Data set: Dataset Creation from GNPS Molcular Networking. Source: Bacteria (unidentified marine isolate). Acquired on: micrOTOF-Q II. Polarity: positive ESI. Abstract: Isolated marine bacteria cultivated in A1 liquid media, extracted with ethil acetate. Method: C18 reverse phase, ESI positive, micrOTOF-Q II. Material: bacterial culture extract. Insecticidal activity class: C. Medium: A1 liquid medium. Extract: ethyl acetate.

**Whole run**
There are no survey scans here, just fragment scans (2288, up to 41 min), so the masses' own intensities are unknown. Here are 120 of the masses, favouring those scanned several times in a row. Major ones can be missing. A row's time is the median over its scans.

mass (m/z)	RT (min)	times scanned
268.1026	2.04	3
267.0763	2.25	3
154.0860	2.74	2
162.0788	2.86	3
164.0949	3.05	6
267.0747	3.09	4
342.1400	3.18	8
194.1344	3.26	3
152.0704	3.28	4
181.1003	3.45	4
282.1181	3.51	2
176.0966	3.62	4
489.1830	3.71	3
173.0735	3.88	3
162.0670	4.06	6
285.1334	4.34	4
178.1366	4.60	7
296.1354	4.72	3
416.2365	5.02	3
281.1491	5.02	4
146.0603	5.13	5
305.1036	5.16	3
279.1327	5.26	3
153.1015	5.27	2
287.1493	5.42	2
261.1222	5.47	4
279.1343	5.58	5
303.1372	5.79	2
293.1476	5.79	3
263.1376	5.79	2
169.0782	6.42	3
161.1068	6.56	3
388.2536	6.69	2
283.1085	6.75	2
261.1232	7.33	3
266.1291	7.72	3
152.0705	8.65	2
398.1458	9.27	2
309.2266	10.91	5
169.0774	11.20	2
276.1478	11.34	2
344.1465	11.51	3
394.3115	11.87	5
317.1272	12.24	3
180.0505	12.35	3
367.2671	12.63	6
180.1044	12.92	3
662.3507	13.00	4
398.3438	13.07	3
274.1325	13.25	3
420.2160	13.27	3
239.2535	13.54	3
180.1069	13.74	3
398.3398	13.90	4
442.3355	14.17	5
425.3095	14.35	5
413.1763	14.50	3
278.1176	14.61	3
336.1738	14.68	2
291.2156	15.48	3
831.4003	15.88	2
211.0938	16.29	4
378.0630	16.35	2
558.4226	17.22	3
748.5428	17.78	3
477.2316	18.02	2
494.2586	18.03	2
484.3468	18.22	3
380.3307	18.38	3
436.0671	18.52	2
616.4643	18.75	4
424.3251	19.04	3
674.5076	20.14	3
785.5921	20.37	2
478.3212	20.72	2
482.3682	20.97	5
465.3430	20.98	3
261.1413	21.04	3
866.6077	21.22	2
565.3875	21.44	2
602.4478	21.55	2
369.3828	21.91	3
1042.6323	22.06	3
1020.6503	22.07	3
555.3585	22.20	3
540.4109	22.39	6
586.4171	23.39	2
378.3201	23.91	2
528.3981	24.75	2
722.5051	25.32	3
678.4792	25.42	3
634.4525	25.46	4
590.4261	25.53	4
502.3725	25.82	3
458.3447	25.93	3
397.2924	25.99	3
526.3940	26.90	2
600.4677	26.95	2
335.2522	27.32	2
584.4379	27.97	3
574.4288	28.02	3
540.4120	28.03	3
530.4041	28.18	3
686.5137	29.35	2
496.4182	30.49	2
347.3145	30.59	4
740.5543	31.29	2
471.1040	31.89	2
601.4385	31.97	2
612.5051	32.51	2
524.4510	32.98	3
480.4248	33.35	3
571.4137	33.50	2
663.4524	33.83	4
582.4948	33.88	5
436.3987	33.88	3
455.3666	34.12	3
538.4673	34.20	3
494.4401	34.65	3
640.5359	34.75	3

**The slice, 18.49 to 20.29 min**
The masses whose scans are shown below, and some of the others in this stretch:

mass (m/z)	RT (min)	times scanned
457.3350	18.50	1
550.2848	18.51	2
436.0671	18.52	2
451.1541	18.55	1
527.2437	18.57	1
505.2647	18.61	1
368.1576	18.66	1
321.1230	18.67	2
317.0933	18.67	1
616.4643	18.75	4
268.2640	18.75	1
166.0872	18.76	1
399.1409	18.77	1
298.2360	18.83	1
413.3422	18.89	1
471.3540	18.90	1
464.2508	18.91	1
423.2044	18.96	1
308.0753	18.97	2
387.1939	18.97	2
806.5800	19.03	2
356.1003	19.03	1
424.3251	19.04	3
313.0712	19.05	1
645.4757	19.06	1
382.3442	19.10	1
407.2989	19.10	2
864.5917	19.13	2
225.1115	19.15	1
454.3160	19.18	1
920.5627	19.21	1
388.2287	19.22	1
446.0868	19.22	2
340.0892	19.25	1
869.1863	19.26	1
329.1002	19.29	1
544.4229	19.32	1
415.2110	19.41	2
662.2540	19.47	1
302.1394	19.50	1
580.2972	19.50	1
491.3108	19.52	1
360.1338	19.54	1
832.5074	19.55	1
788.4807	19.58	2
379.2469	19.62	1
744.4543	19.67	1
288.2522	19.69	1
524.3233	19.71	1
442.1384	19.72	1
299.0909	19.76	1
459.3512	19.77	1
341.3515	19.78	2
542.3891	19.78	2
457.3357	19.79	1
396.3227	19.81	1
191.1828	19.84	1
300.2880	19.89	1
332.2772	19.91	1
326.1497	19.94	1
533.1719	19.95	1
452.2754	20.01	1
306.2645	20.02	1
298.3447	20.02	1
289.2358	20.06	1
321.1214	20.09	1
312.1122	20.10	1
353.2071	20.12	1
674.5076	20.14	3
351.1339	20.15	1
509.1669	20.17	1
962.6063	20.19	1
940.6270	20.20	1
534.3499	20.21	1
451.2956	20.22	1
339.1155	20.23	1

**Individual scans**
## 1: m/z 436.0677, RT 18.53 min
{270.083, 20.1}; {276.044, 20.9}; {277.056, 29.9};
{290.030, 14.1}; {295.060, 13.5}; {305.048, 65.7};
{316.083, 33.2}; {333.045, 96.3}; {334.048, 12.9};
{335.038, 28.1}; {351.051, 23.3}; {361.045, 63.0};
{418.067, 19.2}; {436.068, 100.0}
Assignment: Ranked ion formulas (unconfirmed): C19H18NO9S+, score 0.14. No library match.

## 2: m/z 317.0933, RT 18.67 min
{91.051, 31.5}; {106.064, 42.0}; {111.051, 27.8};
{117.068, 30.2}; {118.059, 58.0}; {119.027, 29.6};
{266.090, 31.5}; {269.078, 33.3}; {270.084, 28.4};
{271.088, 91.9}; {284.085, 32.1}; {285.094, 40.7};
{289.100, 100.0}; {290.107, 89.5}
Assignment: Best ion formula, uncertain: C17H14N2NaO3+. This ion alone may not settle the call.

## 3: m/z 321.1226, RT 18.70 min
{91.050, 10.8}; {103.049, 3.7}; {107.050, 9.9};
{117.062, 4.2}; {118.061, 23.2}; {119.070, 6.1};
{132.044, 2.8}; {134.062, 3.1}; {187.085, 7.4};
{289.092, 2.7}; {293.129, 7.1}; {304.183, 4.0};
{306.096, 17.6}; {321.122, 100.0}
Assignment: Best ion formula, uncertain: C19H17N2O3+.
Fragment ions:
- 91.050 = C2H7N2O2+
- 103.049 = C3H7N2O2+
- 107.050 = C7H7O+
- 132.044 = C8H6NO+
- 187.085 = C11H11N2O+
- 293.129 = C18H17N2O2+ loss of CO
- 321.122 = C19H17N2O3+ (precursor)
Candidates for C19H16N2O3 [M+H]+, with the chance of each:
- COc1ccc(C=c2nc(O)c(=Cc3ccccc3)[nH]c2=O)cc1 0.29
- COc1cccc2c1Oc1nc(-c3ccc(C)cc3)[nH]c(=O)c1C2 0.10
- other 0.61

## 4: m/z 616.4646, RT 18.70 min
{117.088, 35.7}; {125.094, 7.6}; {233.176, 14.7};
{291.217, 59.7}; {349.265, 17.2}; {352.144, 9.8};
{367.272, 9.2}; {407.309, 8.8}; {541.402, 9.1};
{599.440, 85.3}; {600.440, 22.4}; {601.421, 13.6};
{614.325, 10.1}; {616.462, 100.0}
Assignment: Mass differences fit NH3 to 599.440. Ranked ion formulas (unconfirmed): C36H62N3O5+, score 0.28. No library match.

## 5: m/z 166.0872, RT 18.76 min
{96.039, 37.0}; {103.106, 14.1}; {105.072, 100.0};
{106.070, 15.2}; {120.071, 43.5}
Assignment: Best ion formula, uncertain: C9H12NO2+. Much of the strong signal is not assigned to this ion.

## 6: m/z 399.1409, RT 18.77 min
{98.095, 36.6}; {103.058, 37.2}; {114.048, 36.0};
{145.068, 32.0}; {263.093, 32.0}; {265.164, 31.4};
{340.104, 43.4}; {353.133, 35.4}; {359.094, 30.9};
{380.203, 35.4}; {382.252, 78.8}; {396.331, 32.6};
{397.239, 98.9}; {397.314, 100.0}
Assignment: Mass differences fit CH2O2 to 353.133. By mass alone: 98.095 C6H12N+. Formula: undetermined. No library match.

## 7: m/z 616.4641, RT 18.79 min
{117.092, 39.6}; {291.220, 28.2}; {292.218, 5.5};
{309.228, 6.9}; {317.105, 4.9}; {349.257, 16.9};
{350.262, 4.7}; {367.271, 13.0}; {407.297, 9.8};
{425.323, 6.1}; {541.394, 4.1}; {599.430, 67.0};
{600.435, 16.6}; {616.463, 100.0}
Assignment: Mass differences fit NH3 to 599.430. By mass alone: 117.092 C6H13O2+. Formula: undetermined. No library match.

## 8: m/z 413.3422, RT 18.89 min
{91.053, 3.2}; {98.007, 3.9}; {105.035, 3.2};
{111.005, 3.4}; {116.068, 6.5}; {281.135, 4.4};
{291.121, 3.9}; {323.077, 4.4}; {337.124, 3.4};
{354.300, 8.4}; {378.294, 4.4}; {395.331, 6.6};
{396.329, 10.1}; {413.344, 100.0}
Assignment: Best ion formula, uncertain: C28H45O2+.

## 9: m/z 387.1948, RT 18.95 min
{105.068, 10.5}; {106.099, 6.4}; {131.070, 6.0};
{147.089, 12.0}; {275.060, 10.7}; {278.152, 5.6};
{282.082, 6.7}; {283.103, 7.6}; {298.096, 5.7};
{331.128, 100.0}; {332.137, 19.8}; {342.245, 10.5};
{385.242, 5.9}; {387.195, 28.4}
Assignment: Mass differences fit C4H8 to 331.128. By mass alone: 106.099 C3H12N3O+. Formula: undetermined. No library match.

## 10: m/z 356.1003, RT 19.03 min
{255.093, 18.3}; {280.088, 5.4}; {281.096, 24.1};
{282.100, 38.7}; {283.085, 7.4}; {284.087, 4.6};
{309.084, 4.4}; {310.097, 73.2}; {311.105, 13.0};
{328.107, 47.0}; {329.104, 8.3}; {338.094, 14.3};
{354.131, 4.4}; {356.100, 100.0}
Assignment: Likely formula C21H13N3O3 ([M+H]+, ion C21H14N3O3+).
Fragment ions:
- 255.093 = C18H11N2+
- 280.088 = C19H10N3+ loss of C2H4O3
- 282.100 = C19H12N3+ loss of C2H2O3
- 283.085 = C19H11N2O+ loss of C2H3NO2
- 310.097 = C20H12N3O+ loss of CH2O2
- 328.107 = C20H14N3O2+ loss of CO
- 338.094 = C21H12N3O2+ loss of H2O
- 356.100 = C21H14N3O3+ (precursor)
Candidates for C21H13N3O3 [M+H]+, with the chance of each:
- O=C(O)c1cc2c([nH]c3ccccc32)c(=O)c(-c2c[nH]c3ccccc23)n1 0.33
- Pityriacitrin B, O=C(O)c1cc2c([nH]c3ccccc32)c(C(=O)c2c[nH]c3ccccc23)n1 0.04
- other 0.63

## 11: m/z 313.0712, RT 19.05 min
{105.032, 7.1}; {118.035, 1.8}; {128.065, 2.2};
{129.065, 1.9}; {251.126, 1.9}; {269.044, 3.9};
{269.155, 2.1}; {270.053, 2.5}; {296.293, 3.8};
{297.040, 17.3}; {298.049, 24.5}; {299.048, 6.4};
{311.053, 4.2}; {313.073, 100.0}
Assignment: Likely formula C17H12O6 ([M+H]+, ion C17H13O6+).

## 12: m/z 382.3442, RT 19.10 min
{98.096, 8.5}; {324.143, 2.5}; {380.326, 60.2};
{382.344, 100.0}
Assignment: By mass alone: 98.096 C6H12N+. Ranked ion formulas (unconfirmed): C27H44N+, score 0.14; C22H44N3O2+, score 0.12. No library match.

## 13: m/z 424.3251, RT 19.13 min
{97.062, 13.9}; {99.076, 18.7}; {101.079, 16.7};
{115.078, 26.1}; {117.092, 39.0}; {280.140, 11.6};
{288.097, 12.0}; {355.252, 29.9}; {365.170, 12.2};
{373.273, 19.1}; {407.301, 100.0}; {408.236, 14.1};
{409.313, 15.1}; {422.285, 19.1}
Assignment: By mass alone: 117.092 C6H13O2+. Formula: undetermined. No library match.

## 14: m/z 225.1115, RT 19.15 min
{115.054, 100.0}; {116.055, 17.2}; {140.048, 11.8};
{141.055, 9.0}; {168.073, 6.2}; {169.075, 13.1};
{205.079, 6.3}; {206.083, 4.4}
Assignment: Ranked ion formulas (unconfirmed): C12H17O4+, score 0.86. If right, neutral C12H16O4, [M+H]+. If C12H17O4+: fragment formulas: 141.055 C7H9O3+, 115.054 C9H7+. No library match.

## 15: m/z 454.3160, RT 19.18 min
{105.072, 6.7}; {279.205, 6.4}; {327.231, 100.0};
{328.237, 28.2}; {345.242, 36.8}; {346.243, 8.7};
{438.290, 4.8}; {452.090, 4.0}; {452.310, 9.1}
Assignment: Best ion formula, uncertain: C25H44NO6+.
Fragment ions:
- 327.231 = C22H31O2+
- 345.242 = C22H33O3+

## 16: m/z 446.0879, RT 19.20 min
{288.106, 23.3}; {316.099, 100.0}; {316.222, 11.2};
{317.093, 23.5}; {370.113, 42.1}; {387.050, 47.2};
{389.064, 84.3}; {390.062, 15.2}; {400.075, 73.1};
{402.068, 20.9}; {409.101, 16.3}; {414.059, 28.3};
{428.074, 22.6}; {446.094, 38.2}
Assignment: Mass differences fit H2O to 428.074, CH4O to 414.059. Ranked ion formulas (unconfirmed): C16H20N3O10S+, score 0.36. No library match.

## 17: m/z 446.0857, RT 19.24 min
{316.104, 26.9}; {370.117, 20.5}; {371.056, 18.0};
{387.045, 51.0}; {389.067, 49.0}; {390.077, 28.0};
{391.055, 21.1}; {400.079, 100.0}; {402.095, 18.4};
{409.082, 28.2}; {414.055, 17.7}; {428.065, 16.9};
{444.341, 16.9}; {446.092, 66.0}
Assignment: Mass differences fit CH4O to 414.055, CO2 to 402.095, CH2O2 to 400.079. Formula: undetermined. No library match.

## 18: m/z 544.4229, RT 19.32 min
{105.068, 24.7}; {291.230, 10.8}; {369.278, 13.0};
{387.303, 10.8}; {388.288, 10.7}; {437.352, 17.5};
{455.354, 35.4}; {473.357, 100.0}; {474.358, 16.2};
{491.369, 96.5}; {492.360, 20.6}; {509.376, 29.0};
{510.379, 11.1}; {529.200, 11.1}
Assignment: Best ion formula, uncertain: C30H58NO7+.
Fragment ions:
- 105.068 = C8H9+
- 291.230 = C19H31O2+
- 455.354 = C30H47O3+
- 473.357 = C30H49O4+
- 491.369 = C30H51O5+ loss of 2 H2O + NH3
- 509.376 = C30H53O6+ loss of H2O + NH3

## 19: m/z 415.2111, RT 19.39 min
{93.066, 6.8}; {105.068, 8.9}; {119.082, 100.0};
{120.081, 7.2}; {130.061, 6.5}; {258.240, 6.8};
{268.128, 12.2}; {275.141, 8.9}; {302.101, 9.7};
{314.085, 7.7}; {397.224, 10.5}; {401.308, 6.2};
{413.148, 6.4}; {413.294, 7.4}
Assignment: Composition C22H32NaO6+; not identified further. A better scan would help confirm this.
Fragment ions:
- 275.141 = C20H19O+

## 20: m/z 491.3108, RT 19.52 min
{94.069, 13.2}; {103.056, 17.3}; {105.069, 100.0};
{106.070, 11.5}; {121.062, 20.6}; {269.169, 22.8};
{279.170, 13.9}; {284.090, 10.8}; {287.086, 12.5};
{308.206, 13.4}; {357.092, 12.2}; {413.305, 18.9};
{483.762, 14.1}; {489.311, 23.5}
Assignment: Ranked ion formulas (unconfirmed): C27H43N2O6+, score 0.09. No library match.

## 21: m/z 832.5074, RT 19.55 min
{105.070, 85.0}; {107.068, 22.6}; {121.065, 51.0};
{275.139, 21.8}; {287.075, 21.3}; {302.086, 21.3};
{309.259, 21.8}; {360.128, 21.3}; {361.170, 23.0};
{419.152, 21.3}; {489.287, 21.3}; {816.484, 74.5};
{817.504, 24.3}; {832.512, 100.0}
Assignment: By mass alone: 107.068 C4H11O3+. Formula: undetermined. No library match.

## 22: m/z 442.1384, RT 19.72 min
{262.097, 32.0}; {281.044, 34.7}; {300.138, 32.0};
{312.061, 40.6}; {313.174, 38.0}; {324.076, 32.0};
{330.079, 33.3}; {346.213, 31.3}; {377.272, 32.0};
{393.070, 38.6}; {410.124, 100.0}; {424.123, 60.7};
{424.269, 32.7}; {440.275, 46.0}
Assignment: Mass differences fit H2O to 424.123. Formula: undetermined. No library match.

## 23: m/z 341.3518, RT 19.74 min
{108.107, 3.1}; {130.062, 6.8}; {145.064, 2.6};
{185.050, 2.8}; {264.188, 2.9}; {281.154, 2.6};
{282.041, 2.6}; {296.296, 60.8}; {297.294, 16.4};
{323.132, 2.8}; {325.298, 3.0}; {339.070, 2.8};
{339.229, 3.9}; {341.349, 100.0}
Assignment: Tentatively N-[3-(dimethylamino)propyl]hexadecanamide, CCCCCCCCCCCCCCCC(=O)NCCCN(C)C or a related isomer (C21H44N2O, [M+H]+). A better scan would help confirm this.
Fragment ions:
- 296.296 = C19H38NO+ loss of C2H7N
- 341.349 = C21H45N2O+ (precursor)

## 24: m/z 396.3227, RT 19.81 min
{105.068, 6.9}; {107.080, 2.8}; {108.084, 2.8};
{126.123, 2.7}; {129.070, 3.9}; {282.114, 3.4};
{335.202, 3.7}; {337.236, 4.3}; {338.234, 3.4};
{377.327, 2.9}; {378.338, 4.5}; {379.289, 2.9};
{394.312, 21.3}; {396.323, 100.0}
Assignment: By mass alone: 107.080 C3H11N2O2+. Ranked ion formulas (unconfirmed): C27H42NO+, score 0.14. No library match.

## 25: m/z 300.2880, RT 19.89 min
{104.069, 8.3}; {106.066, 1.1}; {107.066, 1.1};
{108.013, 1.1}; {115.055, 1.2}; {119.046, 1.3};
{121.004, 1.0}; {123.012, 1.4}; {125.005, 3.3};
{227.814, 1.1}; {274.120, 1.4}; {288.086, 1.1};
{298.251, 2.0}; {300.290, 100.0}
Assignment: Best ion formula, uncertain: C18H38NO2+. A better scan would help confirm this.

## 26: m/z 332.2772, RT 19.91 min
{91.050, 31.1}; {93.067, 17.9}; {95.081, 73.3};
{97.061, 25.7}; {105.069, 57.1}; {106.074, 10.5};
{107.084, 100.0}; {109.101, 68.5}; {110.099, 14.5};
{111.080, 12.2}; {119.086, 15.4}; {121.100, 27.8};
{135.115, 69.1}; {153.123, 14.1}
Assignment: Likely formula C18H34O4 ([M+NH4]+, ion C18H38NO4+).
Fragment ions:
- 105.069 = C8H9+
- 107.084 = C8H11+
- 109.101 = C8H13+
- 111.080 = C7H11O+
- 119.086 = C9H11+
- 121.100 = C9H13+
- 135.115 = C10H15+

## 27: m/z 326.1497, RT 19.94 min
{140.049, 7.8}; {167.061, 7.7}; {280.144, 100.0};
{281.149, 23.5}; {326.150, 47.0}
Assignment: Likely formula C18H19N3O3 ([M+H]+, ion C18H20N3O3+).
Fragment ions:
- 140.049 = C10H6N+
- 167.061 = C11H7N2+
- 280.144 = C17H18N3O+ loss of CH2O2
- 326.150 = C18H20N3O3+ (precursor)
Candidates for C18H19N3O3 [M+H]+, with the chance of each:
- CC(C)CC(NC(=O)c1cc2c(cn1)[nH]c1ccccc12)C(=O)O 0.09
- CCC(C)C(NC(=O)c1cc2c(cn1)[nH]c1ccccc12)C(=O)O 0.05
- other 0.86

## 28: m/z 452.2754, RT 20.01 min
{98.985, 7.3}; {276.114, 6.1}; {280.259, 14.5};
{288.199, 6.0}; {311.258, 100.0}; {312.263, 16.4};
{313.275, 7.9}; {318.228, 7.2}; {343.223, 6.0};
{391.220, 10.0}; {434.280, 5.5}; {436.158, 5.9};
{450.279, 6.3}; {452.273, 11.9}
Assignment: lysophosphatidylethanolamine; LPE 16:1; C21H42NO7P; [M+H]+.
Fragment ions:
- 98.985 = H4O4P+
- 280.259 = C18H34NO+
- 311.258 = C19H35O3+
- 313.275 = C19H37O3+
- 343.223 = C15H36O6P+
- 391.220 = C19H36O6P+ loss of C2H7NO
- 452.273 = C21H43NO7P+ (precursor)

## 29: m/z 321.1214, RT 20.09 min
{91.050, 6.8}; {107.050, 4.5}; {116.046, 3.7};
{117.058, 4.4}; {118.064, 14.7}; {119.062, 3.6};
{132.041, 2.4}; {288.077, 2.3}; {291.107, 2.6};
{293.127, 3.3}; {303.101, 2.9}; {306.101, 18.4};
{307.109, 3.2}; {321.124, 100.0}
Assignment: Mass differences fit CO to 293.127, CH2O to 291.107. Formula: undetermined. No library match.

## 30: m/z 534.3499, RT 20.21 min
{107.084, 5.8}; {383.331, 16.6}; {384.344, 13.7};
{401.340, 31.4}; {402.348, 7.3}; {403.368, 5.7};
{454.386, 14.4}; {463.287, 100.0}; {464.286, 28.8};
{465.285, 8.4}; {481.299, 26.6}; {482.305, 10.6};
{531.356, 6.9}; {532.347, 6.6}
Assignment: Likely formula C27H48O7S ([M+NH4]+, ion C27H52NO7S+). Class: Steroids and steroid derivatives.
Fragment ions:
- 107.084 = C8H11+
- 383.331 = C24H47OS+
- 384.344 = C23H46NO3+
- 401.340 = C24H49O2S+
- 454.386 = C27H52NO4+ loss of SO3
- 463.287 = C27H43O4S+
- 465.285 = C23H45O7S+ loss of C4H7N
- 481.299 = C27H45O5S+ loss of 2 H2O + NH3

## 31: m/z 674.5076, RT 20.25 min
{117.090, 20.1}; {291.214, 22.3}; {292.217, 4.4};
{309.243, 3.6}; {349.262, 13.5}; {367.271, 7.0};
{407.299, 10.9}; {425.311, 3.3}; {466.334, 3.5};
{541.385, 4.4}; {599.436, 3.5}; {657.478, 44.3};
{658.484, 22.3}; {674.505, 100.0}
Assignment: Mass differences fit NH3 to 657.478. Ranked ion formulas (unconfirmed): C39H68N3O6+, score 0.32. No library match.

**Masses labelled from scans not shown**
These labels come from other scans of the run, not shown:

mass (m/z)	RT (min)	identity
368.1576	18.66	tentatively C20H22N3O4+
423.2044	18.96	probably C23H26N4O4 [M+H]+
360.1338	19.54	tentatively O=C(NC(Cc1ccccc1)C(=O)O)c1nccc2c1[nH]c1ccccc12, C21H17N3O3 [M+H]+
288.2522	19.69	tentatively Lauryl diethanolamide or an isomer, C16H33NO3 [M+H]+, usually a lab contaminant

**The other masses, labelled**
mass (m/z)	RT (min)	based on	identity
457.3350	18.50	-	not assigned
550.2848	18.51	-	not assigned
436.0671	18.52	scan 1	not assigned
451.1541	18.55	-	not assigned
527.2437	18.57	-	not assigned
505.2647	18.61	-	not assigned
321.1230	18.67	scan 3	tentatively C19H17N2O3+
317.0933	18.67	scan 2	tentatively C17H14N2NaO3+
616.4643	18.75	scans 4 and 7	not assigned
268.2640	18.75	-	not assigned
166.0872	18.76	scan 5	tentatively C9H12NO2+ (the spectrum may be mixed)
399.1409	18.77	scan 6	not assigned
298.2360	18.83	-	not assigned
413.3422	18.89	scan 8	tentatively C28H45O2+
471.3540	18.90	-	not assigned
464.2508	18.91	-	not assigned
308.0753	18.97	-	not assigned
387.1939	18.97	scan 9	not assigned
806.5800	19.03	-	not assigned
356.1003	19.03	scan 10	probably C21H13N3O3 [M+H]+
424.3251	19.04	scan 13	not assigned
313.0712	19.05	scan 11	probably C17H12O6 [M+H]+
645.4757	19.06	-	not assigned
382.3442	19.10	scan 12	not assigned
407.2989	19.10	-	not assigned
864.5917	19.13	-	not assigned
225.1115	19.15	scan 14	not assigned
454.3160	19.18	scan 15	tentatively C25H44NO6+
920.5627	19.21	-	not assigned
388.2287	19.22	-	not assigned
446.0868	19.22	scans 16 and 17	not assigned
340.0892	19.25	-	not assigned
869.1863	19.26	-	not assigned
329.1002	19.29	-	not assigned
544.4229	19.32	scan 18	tentatively C30H58NO7+
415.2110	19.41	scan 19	probably C22H32NaO6+
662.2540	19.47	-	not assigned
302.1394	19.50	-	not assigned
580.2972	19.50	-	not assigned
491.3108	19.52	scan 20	not assigned
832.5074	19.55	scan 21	not assigned
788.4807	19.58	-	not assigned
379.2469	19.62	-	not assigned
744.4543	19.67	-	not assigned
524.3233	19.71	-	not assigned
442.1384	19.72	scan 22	not assigned
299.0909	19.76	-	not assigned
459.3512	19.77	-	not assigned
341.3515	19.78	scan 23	tentatively N-[3-(dimethylamino)propyl]hexadecanamide or an isomer, C21H44N2O [M+H]+, usually a lab contaminant
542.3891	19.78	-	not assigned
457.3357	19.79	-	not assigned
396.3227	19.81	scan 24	not assigned
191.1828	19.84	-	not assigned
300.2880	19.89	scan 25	tentatively C18H38NO2+
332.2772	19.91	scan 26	probably C18H34O4 [M+NH4]+
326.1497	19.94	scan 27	probably C18H19N3O3 [M+H]+
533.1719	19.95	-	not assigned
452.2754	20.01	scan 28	LPE 16:1, C21H42NO7P [M+H]+
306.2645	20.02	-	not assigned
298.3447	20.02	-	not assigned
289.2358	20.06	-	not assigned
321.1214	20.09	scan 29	not assigned
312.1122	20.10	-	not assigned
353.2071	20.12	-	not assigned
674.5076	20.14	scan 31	not assigned
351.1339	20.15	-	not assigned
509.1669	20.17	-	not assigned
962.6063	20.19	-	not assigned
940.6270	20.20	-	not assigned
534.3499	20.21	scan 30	probably C27H48O7S [M+NH4]+
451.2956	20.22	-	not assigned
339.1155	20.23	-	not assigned